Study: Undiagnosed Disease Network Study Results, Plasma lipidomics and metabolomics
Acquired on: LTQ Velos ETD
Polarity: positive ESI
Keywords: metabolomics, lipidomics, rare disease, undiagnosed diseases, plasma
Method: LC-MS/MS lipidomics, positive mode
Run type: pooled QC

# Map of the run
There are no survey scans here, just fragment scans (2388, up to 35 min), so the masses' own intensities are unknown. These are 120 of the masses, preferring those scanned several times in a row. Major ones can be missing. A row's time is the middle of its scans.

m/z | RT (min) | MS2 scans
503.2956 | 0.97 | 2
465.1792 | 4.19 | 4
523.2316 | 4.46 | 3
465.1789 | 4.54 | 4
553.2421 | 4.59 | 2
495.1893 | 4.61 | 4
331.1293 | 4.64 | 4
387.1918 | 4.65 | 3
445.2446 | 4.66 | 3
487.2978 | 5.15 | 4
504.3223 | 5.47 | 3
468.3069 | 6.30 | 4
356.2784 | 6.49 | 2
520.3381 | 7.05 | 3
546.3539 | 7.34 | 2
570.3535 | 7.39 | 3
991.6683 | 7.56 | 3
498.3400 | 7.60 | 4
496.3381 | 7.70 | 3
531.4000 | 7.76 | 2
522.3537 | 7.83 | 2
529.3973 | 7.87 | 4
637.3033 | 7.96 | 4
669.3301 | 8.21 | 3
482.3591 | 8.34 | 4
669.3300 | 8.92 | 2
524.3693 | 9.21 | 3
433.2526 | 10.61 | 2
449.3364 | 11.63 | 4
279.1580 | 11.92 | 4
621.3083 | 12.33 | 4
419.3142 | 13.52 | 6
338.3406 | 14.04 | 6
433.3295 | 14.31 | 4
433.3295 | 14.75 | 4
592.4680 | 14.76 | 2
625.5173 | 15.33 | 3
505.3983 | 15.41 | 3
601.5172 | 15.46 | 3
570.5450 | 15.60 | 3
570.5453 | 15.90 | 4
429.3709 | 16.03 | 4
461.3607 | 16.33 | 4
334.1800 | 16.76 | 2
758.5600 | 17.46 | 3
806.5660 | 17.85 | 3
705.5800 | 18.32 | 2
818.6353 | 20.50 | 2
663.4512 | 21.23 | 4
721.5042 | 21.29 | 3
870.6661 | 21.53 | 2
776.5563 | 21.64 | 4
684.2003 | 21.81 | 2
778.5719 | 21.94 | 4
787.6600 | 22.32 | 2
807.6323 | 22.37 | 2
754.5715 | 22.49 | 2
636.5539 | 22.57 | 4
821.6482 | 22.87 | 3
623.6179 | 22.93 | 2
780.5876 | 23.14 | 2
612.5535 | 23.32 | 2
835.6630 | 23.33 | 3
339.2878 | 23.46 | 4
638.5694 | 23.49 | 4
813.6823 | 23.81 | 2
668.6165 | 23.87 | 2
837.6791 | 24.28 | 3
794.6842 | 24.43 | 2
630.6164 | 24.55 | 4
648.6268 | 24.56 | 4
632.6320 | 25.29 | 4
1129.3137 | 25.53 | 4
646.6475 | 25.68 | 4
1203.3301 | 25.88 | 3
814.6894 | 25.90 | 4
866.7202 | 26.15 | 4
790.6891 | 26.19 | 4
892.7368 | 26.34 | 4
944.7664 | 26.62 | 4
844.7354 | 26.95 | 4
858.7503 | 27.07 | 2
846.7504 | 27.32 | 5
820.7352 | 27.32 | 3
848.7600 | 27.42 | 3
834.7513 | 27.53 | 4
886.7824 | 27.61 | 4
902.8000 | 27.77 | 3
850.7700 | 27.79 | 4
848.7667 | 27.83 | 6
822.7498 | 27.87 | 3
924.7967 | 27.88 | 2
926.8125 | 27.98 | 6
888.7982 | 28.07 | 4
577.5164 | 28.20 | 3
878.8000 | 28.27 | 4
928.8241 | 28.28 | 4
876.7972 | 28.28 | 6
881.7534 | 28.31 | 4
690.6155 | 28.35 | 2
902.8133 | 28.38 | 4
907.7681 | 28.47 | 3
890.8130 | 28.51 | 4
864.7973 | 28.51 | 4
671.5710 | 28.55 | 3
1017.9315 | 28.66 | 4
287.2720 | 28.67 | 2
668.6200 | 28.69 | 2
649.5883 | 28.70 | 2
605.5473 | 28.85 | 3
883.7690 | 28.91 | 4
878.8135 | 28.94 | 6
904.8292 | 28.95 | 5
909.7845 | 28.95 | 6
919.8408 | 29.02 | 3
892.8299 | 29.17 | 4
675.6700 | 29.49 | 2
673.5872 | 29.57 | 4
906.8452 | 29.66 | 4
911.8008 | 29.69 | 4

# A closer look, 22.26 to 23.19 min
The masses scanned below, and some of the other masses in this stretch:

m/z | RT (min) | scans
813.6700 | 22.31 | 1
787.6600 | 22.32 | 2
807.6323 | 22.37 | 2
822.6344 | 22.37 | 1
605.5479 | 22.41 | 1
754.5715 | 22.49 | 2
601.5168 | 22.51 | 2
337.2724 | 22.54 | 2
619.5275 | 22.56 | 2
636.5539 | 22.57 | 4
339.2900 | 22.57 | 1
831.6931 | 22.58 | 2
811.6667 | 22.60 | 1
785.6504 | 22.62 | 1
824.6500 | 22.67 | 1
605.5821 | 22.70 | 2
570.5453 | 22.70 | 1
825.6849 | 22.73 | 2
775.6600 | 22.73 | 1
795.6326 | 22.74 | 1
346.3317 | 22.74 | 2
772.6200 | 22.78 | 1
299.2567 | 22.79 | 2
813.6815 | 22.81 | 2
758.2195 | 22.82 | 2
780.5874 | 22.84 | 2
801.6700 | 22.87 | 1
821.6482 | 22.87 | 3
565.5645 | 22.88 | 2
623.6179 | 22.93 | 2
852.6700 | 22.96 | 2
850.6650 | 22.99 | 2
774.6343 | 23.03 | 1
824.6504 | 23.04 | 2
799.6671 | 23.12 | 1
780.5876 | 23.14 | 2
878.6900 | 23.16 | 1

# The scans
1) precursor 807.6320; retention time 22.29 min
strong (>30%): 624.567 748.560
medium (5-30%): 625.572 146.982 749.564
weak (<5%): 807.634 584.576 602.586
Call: Tentatively the lipid SM 40:2;O2 (C45H89N2O6P, [M+Na]+). (p = 0.50).
Peaks:
807.634 C45H89N2NaO6P+ precursor
748.560 C42H80NNaO6P+ (C3H9N lost)
146.982 C2H5NaO4P+

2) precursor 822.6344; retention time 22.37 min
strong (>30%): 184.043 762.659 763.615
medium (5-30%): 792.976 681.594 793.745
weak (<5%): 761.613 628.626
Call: Ion formula probably C48H89NO7P+. (p = 0.81). Likely class: Glycerophospholipids. This scan alone may not settle the call.
Peaks:
681.594 C42H82O4P+

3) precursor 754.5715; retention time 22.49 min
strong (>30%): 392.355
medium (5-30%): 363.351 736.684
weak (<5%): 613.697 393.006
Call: Ion formula C43H81NO7P+; adduct and structure open. (p = 0.98) Likely class: Glycerophospholipids. This scan alone may not settle the call.

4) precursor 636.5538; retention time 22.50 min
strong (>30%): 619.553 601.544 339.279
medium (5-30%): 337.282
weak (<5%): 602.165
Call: Ion formula probably C39H74NO5+.

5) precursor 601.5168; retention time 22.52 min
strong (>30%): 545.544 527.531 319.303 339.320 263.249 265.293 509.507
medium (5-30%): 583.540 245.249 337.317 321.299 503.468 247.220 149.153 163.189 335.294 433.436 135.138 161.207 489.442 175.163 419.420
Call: Ion formula probably C39H69O4+. This scan alone may not settle the call.

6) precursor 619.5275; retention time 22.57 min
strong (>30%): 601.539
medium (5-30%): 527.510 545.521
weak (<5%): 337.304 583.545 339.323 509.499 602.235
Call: Likely inorganic or metal-containing ion. (p = 0.80)

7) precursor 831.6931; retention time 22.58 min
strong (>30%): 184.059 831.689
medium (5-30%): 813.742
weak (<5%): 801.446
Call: Ion formula probably C47H96N2O7P+. This scan alone may not settle the call.

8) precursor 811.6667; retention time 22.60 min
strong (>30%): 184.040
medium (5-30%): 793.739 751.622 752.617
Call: Likely the lipid SM 42:3;O2 (C47H91N2O6P, [M+H]+). This scan alone may not settle the call. (p = 0.85).
Peaks:
751.622 C45H86NO5P+•
184.040 C11H6NO2+

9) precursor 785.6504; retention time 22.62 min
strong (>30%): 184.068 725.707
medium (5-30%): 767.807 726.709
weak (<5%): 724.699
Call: Ion formula C45H90N2O6P+; adduct and structure open.

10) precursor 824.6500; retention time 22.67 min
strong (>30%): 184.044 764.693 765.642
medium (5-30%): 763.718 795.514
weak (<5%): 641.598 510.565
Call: Ion formula probably C48H91NO7P+. This scan alone may not settle the call.

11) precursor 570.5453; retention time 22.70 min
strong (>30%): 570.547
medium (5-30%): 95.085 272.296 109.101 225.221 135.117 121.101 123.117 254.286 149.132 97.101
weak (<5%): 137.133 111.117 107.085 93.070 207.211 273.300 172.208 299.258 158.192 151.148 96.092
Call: Low-mass fragments fit 151.148 C11H19+, 149.132 C11H17+, 137.133 C10H17+, 135.117 C10H15+, 123.117 C9H15+, 121.101 C9H13+, 111.117 C8H15+, 109.101 C8H13+, 107.085 C8H11+, 97.101 C7H13+, 95.085 C7H11+, 93.070 C7H9+.

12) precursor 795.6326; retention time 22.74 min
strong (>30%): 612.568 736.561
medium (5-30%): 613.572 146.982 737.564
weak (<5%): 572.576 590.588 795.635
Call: C44H89N2NaO6P+; most likely C44H89N2O6P as [M+Na]+. No structure assigned. (p = 0.78). Likely class: Sphingolipids.
Peaks:
795.635 C44H89N2NaO6P+ precursor
736.561 C41H80NNaO6P+ (C3H9N lost)
146.982 C2H5NaO4P+

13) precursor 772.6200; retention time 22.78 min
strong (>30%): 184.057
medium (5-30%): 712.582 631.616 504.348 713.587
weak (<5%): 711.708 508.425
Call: Ion formula probably C44H87NO7P+. This scan alone may not settle the call.

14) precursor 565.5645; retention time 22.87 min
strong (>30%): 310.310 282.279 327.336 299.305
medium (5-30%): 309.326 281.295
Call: Likely N-[2-(hexadecanoylamino)ethyl]octadecanamide, CCCCCCCCCCCCCCCCCC(=O)NCCNC(=O)CCCCCCCCCCCCCCC or a close isomer (C36H72N2O2, [M+H]+). (p = 0.73). Likely class: Fatty Acyls.
Peaks:
327.336 C20H43N2O+
310.310 C20H40NO+
309.326 C20H41N2+
299.305 C18H39N2O+
282.279 C18H36NO+
281.295 C18H37N2+

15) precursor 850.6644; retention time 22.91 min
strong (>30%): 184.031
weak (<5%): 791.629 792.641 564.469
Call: C50H93NO7P+; most likely C50H92NO7P as [M+H]+. No structure assigned. This scan alone may not settle the call. (p = 0.77).
Peaks:
791.629 C48H88O6P+ (C2H5NO lost)

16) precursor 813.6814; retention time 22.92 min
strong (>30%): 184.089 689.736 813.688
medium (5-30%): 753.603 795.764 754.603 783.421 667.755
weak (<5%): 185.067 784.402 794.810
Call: [M+H]+ of SM 42:2;O2, C47H93N2O6P. This scan alone may not settle the call. (p = 0.92).
Peaks:
813.688 C47H94N2O6P+ precursor
753.603 C44H84NO6P+•

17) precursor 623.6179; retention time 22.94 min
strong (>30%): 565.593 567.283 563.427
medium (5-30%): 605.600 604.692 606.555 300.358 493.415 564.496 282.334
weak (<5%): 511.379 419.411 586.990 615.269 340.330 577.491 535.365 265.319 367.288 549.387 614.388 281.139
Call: Likely inorganic or metal-containing ion. This scan alone may not settle the call. (p = 0.78)

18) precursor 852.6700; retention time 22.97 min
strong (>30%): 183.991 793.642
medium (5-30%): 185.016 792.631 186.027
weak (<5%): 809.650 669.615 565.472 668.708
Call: Ion formula probably C50H93NO7P+. What was isolated is the M+2 isotope of that ion. (p = 0.63)

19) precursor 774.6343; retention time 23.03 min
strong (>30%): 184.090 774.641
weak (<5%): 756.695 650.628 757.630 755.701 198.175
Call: Ion formula probably C44H89NO7P+. This scan alone may not settle the call.

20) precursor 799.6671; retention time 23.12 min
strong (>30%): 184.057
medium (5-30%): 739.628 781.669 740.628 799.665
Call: Ion formula C46H92N2O6P+; adduct and structure open. This scan alone may not settle the call. Much of the strong signal is not assigned to this ion.

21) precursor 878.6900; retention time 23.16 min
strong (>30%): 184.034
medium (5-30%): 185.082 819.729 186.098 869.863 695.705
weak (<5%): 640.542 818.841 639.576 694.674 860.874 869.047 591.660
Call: Ion formula probably C52H95NO7P+. What was isolated is the M+2 isotope of that ion.

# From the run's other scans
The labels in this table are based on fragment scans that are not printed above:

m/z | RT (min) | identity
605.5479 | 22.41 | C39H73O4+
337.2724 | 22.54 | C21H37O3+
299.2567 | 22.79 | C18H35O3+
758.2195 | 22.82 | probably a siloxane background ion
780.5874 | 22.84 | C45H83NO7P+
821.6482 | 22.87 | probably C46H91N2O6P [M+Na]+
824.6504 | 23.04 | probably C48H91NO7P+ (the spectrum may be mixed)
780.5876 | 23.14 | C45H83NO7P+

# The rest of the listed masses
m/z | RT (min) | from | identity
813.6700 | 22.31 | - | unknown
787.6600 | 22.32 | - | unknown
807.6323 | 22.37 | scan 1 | tentatively SM 40:2;O2, C45H89N2O6P [M+Na]+
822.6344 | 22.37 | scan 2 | tentatively C48H89NO7P+
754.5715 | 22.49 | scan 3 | probably C43H81NO7P+
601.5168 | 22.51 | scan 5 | tentatively C39H69O4+
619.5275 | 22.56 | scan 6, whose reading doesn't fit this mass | unknown
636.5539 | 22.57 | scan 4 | tentatively C39H74NO5+
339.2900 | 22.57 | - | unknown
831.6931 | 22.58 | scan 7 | tentatively C47H96N2O7P+
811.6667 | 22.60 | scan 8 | likely SM 42:3;O2, C47H91N2O6P [M+H]+
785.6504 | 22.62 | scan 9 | probably C45H90N2O6P+
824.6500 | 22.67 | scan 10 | tentatively C48H91NO7P+
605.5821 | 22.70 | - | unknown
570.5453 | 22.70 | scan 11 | unknown
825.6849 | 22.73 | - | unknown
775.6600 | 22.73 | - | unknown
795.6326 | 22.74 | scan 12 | probably C44H89N2O6P [M+Na]+
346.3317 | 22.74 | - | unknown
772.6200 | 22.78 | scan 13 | tentatively C44H87NO7P+
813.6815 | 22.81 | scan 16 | likely SM 42:2;O2, C47H93N2O6P [M+H]+
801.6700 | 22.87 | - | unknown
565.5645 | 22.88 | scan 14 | likely N-[2-(hexadecanoylamino)ethyl]octadecanamide or an isomer, C36H72N2O2 [M+H]+, usually a lab contaminant
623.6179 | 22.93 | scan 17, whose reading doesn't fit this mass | unknown
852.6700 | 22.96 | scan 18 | perhaps an isotope peak of C50H93NO7P+
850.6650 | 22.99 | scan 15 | probably C50H92NO7P [M+H]+
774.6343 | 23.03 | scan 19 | tentatively C44H89NO7P+
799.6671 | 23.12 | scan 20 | probably C46H92N2O6P+ (the spectrum may be mixed)
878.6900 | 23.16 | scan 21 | perhaps an isotope peak of C52H95NO7P+